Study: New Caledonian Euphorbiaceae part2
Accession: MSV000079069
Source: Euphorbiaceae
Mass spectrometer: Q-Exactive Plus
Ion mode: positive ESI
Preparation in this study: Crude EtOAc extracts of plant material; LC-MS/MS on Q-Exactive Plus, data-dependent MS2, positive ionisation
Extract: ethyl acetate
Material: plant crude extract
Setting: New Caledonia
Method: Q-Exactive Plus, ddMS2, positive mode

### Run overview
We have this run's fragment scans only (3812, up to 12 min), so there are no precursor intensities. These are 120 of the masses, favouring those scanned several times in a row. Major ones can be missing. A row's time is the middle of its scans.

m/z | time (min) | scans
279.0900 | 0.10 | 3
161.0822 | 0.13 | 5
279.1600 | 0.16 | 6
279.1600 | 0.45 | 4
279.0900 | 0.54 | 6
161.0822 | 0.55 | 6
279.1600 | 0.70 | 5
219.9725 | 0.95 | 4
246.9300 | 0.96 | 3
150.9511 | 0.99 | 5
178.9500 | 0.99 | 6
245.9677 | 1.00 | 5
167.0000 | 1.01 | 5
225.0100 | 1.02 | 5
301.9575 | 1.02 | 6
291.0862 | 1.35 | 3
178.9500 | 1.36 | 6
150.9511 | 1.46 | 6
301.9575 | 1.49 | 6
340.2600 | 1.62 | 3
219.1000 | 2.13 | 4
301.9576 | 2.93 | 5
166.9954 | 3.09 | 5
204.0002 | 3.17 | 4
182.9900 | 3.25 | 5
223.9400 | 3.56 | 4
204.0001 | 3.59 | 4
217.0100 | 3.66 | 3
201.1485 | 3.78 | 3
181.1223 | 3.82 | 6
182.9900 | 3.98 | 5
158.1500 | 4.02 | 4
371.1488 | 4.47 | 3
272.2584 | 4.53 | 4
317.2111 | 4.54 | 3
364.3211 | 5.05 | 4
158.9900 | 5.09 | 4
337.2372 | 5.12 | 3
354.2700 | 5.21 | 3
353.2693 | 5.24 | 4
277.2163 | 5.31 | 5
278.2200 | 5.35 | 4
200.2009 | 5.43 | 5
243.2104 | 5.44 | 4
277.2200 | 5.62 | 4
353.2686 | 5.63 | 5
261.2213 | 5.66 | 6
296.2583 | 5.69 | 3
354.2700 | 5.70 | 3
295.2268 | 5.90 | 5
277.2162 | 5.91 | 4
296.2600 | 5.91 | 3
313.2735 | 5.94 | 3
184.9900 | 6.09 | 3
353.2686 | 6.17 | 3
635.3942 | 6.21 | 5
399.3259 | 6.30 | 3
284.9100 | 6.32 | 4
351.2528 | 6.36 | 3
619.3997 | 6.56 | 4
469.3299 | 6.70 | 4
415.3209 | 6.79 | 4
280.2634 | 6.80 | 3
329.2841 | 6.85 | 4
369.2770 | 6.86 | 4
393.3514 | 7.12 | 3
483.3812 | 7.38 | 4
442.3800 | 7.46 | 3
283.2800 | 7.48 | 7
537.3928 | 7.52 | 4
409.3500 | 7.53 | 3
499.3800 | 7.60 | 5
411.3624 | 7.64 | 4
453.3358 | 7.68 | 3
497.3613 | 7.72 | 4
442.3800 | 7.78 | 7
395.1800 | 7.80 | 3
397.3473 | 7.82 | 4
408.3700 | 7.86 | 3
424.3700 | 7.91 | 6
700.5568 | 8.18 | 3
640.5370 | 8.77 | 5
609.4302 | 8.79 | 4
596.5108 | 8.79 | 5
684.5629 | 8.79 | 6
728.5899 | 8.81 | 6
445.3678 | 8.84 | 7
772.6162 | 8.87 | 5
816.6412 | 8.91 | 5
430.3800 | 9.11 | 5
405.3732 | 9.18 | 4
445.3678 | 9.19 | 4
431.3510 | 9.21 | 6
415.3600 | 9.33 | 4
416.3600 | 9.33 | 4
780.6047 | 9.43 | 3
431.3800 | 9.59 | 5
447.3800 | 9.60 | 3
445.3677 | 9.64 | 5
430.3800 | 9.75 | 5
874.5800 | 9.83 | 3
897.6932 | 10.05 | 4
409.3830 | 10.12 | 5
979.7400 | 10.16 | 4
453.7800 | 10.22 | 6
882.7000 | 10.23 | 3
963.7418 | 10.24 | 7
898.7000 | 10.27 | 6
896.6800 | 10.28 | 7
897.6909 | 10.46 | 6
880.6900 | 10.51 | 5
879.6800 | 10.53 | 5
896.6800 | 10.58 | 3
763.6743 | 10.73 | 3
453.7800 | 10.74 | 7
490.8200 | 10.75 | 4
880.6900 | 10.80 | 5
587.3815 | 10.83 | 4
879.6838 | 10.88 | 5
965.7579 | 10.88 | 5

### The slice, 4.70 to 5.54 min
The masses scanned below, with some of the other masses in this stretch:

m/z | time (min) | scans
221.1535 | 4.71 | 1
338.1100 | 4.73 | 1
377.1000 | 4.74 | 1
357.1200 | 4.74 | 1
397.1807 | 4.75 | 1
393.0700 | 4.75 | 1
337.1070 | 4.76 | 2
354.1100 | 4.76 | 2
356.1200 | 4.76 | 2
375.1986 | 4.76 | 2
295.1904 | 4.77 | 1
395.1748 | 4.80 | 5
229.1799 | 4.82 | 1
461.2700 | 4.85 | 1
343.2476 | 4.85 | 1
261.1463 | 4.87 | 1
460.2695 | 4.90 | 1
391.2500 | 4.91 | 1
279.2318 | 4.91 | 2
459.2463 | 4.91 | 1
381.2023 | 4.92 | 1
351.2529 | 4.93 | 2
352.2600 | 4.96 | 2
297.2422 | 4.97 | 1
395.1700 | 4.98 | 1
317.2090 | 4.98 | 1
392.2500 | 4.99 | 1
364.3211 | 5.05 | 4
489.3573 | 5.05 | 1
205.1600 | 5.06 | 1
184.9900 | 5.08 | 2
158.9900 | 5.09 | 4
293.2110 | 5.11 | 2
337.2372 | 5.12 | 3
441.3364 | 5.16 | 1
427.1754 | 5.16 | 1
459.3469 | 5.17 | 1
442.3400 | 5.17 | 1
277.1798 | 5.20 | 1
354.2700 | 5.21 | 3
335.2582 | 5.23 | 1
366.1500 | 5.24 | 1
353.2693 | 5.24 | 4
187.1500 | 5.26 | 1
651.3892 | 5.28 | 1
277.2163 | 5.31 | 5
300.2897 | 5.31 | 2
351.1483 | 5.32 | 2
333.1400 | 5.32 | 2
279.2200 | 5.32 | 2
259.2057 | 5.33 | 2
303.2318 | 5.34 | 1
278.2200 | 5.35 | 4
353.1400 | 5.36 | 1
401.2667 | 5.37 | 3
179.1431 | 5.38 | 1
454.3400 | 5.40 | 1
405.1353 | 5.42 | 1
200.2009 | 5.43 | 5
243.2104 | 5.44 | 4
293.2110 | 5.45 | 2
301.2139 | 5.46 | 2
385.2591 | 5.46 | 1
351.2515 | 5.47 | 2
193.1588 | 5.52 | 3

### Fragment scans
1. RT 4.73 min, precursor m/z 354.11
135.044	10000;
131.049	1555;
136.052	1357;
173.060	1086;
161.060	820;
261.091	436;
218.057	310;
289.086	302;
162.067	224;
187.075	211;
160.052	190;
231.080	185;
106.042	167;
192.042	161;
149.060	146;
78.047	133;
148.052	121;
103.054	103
Unknown.

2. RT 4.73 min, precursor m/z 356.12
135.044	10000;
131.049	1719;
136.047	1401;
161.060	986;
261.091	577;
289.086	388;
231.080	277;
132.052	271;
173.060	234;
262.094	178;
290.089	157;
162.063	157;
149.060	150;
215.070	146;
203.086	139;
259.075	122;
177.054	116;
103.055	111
No confident match or formula.

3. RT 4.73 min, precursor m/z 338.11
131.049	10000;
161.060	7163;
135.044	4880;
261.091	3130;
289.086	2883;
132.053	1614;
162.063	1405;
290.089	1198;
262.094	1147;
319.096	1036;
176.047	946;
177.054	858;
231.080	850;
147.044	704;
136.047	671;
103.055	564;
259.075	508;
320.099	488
Tentatively Hinokinin, O=C1OCC(Cc2ccc3c(c2)OCO3)C1Cc1ccc2c(c1)OCO2 (C20H18O6, [M+H-H2O]+). The selected precursor is its M+1 isotope peak.

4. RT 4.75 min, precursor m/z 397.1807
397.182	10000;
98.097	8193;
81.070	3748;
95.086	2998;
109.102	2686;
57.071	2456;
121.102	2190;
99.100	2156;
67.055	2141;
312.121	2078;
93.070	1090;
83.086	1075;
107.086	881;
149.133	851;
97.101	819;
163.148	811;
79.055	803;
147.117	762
By mass alone: 149.133 C11H17+, 147.117 C11H15+, 109.102 C8H13+, 107.086 C8H11+, 98.097 C6H12N+, 97.101 C7H13+, 95.086 C7H11+, 93.070 C7H9+, 83.086 C6H11+, 81.070 C6H9+, 79.055 C6H7+, 67.055 C5H7+.

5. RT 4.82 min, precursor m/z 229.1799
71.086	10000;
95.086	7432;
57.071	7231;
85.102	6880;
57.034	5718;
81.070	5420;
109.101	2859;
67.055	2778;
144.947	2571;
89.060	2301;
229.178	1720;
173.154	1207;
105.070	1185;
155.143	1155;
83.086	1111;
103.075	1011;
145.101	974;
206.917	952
By mass alone: 173.154 C10H21O2+, 155.143 C10H19O+, 109.101 C8H13+, 103.075 C5H11O2+, 95.086 C7H11+, 89.060 C4H9O2+, 85.102 C6H13+, 83.086 C6H11+, 81.070 C6H9+, 71.086 C5H11+, 67.055 C5H7+.

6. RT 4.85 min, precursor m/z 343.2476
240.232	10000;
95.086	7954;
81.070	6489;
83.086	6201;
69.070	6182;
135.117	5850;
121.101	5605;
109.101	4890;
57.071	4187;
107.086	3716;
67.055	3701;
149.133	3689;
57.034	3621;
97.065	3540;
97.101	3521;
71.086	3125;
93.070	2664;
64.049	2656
By mass alone: 149.133 C11H17+, 135.117 C10H15+, 109.101 C8H13+, 107.086 C8H11+, 97.101 C7H13+, 97.065 C6H9O+, 95.086 C7H11+, 93.070 C7H9+, 83.086 C6H11+, 81.070 C6H9+, 69.070 C5H9+, 67.055 C5H7+.

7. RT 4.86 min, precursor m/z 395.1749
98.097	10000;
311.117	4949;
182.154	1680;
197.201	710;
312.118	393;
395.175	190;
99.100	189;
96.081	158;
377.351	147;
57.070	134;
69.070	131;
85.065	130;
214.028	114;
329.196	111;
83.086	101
By mass alone: 98.097 C6H12N+.

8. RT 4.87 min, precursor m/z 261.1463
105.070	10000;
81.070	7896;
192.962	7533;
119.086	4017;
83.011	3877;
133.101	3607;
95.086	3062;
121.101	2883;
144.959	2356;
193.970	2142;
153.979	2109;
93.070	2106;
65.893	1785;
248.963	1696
By mass alone: 133.101 C10H13+, 119.086 C9H11+, 105.070 C8H9+, 93.070 C7H9+, 81.070 C6H9+.

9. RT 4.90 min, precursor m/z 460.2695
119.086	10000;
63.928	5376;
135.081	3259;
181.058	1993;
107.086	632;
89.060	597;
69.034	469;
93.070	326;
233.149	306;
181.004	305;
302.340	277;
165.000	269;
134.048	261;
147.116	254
By mass alone: 135.081 C9H11O+, 119.086 C9H11+, 107.086 C8H11+, 89.060 C4H9O2+.

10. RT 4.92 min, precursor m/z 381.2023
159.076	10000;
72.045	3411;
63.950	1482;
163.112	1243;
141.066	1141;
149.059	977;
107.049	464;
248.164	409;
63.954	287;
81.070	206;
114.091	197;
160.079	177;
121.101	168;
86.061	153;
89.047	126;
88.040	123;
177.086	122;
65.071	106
By mass alone: 163.112 C11H15O+, 159.076 C6H11N2O3+, 141.066 C6H9N2O2+, 72.045 C3H6NO+.

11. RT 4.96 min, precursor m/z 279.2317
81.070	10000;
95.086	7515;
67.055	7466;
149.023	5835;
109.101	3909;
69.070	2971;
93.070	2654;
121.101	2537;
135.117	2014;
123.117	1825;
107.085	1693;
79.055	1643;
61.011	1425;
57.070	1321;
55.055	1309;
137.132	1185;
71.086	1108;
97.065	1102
[M+H-H2O]+ of FA 18:2;O, C18H32O3; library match, given at the level the spectrum supports. Belongs to fatty acid.
Annotated peaks: 55.055 = C4H7+; 57.070 = C4H9+; 67.055 = C5H7+; 69.070 = C5H9+; 71.086 = C5H11+; 79.055 = C6H7+; 81.070 = C6H9+; 93.070 = C7H9+; 95.086 = C7H11+; 97.065 = C6H9O+; 107.085 = C8H11+; 109.101 = C8H13+; 123.117 = C9H15+; 135.117 = C10H15+; 137.132 = C10H17+

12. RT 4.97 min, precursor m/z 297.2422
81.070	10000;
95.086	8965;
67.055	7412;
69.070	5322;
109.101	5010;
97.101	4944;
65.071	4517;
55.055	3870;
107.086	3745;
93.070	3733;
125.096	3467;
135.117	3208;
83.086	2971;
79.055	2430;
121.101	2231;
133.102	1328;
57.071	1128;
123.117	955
[M+H]+ of FA 18:2;O, C18H32O3; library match, given at the level the spectrum supports. Class: fatty acid.
Annotated peaks: 55.055 = C4H7+; 57.071 = C4H9+; 67.055 = C5H7+; 69.070 = C5H9+; 79.055 = C6H7+; 81.070 = C6H9+; 83.086 = C6H11+; 93.070 = C7H9+; 95.086 = C7H11+; 97.101 = C7H13+; 107.086 = C8H11+; 109.101 = C8H13+; 123.117 = C9H15+; 125.096 = C8H13O+; 133.102 = C10H13+; 135.117 = C10H15+

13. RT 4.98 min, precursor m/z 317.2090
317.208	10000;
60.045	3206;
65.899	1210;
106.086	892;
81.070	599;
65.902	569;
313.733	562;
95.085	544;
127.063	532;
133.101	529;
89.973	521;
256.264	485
By mass alone: 106.086 C4H12NO2+, 95.085 C7H11+, 81.070 C6H9+, 60.045 C2H6NO+.

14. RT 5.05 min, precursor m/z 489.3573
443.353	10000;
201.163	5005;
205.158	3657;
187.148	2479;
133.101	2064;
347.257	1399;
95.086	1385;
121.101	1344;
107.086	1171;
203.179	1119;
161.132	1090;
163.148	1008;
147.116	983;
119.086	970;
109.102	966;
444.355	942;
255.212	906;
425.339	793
By mass alone: 163.148 C12H19+, 119.086 C9H11+, 109.102 C8H13+, 107.086 C8H11+, 95.086 C7H11+.

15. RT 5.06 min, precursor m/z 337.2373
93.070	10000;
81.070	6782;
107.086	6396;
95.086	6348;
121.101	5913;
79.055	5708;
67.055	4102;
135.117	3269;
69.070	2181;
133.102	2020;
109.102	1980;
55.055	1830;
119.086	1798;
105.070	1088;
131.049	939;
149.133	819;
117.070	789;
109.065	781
C20H34O5, seen as [M+H-H2O]+. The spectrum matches Prostaglandin H1, CCCCCC(O)C=CC1C2CC(OO2)C1CCCCCCC(=O)O (MSI level 2).
Annotated peaks: 55.055 = C4H7+; 67.055 = C5H7+; 69.070 = C5H9+; 79.055 = C6H7+; 81.070 = C6H9+; 93.070 = C7H9+; 95.086 = C7H11+; 105.070 = C8H9+; 107.086 = C8H11+; 109.102 = C8H13+; 117.070 = C9H9+; 119.086 = C9H11+; 133.102 = C10H13+; 135.117 = C10H15+; 149.133 = C11H17+

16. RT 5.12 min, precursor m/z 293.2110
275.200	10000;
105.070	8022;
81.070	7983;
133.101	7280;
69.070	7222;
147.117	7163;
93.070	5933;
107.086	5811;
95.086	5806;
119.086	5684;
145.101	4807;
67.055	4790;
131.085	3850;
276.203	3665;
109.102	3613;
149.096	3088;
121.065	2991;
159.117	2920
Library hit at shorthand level: FA 18:2;O3 | C18H32O5 | [M+H-2H2O]+. Belongs to fatty acid.
Annotated peaks: 67.055 = C5H7+; 69.070 = C5H9+; 81.070 = C6H9+; 93.070 = C7H9+; 95.086 = C7H11+; 105.070 = C8H9+; 107.086 = C8H11+; 109.102 = C8H13+; 119.086 = C9H11+; 121.065 = C8H9O+; 131.085 = C10H11+; 133.101 = C10H13+; 145.101 = C11H13+; 147.117 = C11H15+; 149.096 = C10H13O+; 159.117 = C12H15+; 275.200 = C18H27O2+

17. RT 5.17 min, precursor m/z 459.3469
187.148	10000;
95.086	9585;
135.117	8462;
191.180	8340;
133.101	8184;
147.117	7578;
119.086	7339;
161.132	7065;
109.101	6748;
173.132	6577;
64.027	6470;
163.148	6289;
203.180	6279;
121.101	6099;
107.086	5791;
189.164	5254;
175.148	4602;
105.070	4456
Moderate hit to Platanic acid, CC(=O)C1CCC2(C(=O)O)CCC3(C)C(CCC4C5(C)CCC(O)C(C)(C)C5CCC43C)C12; C29H46O4 as [M+H]+. The formula is firmer than the structure.
Annotated peaks: 95.086 = C7H11+; 105.070 = C8H9+; 107.086 = C8H11+; 109.101 = C8H13+; 119.086 = C9H11+; 133.101 = C10H13+; 135.117 = C10H15+; 147.117 = C11H15+; 161.132 = C12H17+; 163.148 = C12H19+; 173.132 = C13H17+; 175.148 = C13H19+; 187.148 = C14H19+; 189.164 = C14H21+; 191.180 = C14H23+; 203.180 = C15H23+

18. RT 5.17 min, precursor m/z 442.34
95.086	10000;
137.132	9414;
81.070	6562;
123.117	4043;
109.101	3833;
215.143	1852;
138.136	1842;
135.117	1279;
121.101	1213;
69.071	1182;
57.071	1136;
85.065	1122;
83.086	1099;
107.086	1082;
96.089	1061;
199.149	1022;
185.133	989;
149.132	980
Ion formula C29H45O3+; adduct and structure open. The selected precursor is its M+1 isotope peak.

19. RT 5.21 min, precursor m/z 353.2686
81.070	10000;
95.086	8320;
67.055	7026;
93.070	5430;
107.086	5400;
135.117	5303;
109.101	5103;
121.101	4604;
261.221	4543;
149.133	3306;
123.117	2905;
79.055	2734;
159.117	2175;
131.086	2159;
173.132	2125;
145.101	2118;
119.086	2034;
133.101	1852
Lipid MG 18:3 (C21H36O4, [M+H]+), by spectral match. The chain is known only by its carbons and double bonds.
Annotated peaks: 67.055 = C5H7+; 79.055 = C6H7+; 81.070 = C6H9+; 93.070 = C7H9+; 95.086 = C7H11+; 107.086 = C8H11+; 109.101 = C8H13+; 119.086 = C9H11+; 123.117 = C9H15+; 131.086 = C10H11+; 133.101 = C10H13+; 135.117 = C10H15+; 145.101 = C11H13+; 149.133 = C11H17+; 159.117 = C12H15+; 173.132 = C13H17+; 261.221 = C18H29O+

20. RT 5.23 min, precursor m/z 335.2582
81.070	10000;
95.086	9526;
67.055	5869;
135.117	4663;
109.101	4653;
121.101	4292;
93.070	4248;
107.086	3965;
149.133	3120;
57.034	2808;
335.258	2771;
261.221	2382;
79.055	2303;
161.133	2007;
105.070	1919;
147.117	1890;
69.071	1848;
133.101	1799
Comes out with scan 19, and the two masses fit one molecule, C21H36O4, as [M+H]+ there and [M+H-H2O]+ here. Going by this scan only: By mass alone: 161.133 C12H17+, 149.133 C11H17+, 147.117 C11H15+, 135.117 C10H15+, 133.101 C10H13+, 109.101 C8H13+, 107.086 C8H11+, 105.070 C8H9+, 95.086 C7H11+, 93.070 C7H9+, 81.070 C6H9+, 79.055 C6H7+.

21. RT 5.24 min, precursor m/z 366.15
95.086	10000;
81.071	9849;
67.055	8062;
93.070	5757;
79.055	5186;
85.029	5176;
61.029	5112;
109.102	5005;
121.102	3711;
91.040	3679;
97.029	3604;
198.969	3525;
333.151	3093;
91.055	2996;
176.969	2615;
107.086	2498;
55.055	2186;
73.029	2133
By mass alone: 109.102 C8H13+, 107.086 C8H11+, 97.029 C5H5O2+, 95.086 C7H11+, 93.070 C7H9+, 91.055 C7H7+, 85.029 C4H5O2+, 81.071 C6H9+, 79.055 C6H7+, 73.029 C3H5O2+.

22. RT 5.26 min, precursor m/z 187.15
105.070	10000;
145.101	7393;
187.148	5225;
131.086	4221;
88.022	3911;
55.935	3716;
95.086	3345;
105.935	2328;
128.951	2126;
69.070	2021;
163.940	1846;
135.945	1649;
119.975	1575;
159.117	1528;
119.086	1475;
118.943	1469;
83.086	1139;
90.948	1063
By mass alone: 159.117 C12H15+, 145.101 C11H13+, 131.086 C10H11+, 119.086 C9H11+, 105.070 C8H9+, 95.086 C7H11+, 83.086 C6H11+, 69.070 C5H9+.

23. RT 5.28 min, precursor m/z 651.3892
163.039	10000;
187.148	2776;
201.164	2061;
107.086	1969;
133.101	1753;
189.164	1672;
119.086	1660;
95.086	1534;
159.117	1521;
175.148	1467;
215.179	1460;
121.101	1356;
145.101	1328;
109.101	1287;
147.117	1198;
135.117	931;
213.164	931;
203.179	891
By mass alone: 159.117 C12H15+, 147.117 C11H15+, 145.101 C11H13+, 135.117 C10H15+, 133.101 C10H13+, 119.086 C9H11+, 109.101 C8H13+, 107.086 C8H11+, 95.086 C7H11+.

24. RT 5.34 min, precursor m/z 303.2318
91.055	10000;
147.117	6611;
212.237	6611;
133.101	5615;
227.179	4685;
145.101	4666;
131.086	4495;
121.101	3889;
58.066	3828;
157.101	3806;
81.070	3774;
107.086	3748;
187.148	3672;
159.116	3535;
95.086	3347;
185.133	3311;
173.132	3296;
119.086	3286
By mass alone: 173.132 C13H17+, 157.101 C12H13+, 147.117 C11H15+, 145.101 C11H13+, 133.101 C10H13+, 131.086 C10H11+, 119.086 C9H11+, 107.086 C8H11+, 95.086 C7H11+, 91.055 C7H7+, 81.070 C6H9+.

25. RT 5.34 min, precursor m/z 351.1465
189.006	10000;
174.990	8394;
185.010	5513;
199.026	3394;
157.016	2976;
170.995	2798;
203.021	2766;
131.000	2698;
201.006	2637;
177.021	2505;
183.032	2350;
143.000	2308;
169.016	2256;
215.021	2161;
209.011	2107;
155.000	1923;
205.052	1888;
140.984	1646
No confident match or formula.

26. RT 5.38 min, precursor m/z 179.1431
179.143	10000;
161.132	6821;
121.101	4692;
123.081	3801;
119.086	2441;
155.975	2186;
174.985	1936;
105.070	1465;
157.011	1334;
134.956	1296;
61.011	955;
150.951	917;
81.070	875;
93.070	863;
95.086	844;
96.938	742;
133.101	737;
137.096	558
By mass alone: 161.132 C12H17+, 137.096 C9H13O+, 133.101 C10H13+, 123.081 C8H11O+, 119.086 C9H11+, 105.070 C8H9+, 95.086 C7H11+, 93.070 C7H9+, 81.070 C6H9+.

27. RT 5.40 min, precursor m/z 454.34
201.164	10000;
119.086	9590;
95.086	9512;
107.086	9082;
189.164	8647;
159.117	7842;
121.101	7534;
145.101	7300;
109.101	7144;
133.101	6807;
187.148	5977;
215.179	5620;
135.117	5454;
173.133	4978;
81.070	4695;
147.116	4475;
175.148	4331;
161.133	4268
Ion C30H45O3+, likely [M+H]+ of C30H44O3; structure open. The selected precursor is its M+1 isotope peak.

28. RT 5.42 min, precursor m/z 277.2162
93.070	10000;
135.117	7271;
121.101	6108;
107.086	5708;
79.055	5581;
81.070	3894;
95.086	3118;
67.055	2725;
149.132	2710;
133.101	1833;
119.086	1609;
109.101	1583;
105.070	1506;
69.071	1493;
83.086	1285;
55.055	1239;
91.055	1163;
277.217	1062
[M+H-H2O]+ of FA 18:3;O, C18H30O3; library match, given at the level the spectrum supports. Belongs to fatty acid.
Annotated peaks: 55.055 = C4H7+; 67.055 = C5H7+; 69.071 = C5H9+; 79.055 = C6H7+; 81.070 = C6H9+; 83.086 = C6H11+; 91.055 = C7H7+; 93.070 = C7H9+; 95.086 = C7H11+; 105.070 = C8H9+; 107.086 = C8H11+; 109.101 = C8H13+; 119.086 = C9H11+; 133.101 = C10H13+; 135.117 = C10H15+; 149.132 = C11H17+; 277.217 = precursor

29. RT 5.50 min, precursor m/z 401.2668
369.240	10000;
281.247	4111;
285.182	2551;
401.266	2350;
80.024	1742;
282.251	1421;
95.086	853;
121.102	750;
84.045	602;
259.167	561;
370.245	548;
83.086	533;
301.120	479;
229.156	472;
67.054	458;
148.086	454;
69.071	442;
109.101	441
By mass alone: 95.086 C7H11+, 84.045 C4H6NO+, 83.086 C6H11+.

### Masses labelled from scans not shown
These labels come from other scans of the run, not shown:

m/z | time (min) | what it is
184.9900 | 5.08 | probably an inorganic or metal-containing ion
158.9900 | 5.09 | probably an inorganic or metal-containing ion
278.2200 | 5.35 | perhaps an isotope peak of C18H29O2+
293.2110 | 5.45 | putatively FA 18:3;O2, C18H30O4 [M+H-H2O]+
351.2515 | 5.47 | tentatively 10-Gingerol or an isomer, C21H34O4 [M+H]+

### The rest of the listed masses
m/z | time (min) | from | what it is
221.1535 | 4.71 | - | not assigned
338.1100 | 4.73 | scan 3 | perhaps an isotope peak of C20H17O5+
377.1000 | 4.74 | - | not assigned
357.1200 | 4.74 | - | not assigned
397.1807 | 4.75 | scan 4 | not assigned
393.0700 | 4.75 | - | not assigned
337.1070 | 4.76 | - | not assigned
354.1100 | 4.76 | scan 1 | not assigned
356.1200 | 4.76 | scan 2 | not assigned
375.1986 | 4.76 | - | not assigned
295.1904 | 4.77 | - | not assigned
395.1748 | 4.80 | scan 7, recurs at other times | not assigned (perhaps background, or a peak's tail)
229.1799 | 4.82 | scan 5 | not assigned
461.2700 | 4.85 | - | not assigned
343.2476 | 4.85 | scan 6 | not assigned
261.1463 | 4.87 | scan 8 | not assigned
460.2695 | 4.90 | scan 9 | not assigned
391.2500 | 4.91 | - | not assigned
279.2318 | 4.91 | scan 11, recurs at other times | putatively FA 18:2;O, C18H32O3 [M+H-H2O]+ (perhaps background, or a peak's tail)
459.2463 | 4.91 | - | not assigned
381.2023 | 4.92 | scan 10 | not assigned
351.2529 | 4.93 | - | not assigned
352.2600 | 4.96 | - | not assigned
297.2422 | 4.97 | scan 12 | putatively FA 18:2;O, C18H32O3 [M+H]+
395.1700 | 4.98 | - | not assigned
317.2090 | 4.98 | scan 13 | not assigned
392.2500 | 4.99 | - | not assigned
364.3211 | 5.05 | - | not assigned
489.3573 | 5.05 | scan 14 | not assigned
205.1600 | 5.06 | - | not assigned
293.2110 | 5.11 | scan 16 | putatively FA 18:2;O3, C18H32O5 [M+H-2H2O]+
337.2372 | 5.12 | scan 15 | putatively Prostaglandin H1, C20H34O5 [M+H-H2O]+
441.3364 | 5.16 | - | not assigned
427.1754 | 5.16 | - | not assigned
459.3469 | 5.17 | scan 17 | tentatively Platanic acid or an isomer, C29H46O4 [M+H]+
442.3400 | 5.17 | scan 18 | perhaps an isotope peak of C29H45O3+
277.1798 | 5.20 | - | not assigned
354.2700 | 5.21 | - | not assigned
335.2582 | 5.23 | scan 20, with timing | probably [M+H-H2O]+ of the molecule that gives 353.2693 (putatively MG 18:3)
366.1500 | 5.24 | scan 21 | not assigned
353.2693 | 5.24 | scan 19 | putatively MG 18:3, C21H36O4 [M+H]+
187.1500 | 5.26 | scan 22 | not assigned
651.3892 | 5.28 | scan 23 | not assigned
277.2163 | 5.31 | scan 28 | putatively FA 18:3;O, C18H30O3 [M+H-H2O]+
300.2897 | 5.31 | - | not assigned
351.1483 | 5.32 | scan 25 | not assigned
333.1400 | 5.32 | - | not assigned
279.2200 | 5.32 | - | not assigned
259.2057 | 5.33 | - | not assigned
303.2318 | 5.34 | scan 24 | not assigned
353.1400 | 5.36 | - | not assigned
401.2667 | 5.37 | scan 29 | not assigned
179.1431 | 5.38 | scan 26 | not assigned
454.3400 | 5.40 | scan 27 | perhaps an isotope peak of C30H45O3+
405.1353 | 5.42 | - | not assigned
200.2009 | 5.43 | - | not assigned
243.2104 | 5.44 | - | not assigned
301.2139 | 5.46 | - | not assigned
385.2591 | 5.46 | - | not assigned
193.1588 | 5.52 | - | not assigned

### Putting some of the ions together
- At 5.24 min, 2 masses probably come from one molecule, putatively MG 18:3 (C21H36O4): 353.2693 [M+H]+ and 335.2582 [M+H-H2O]+.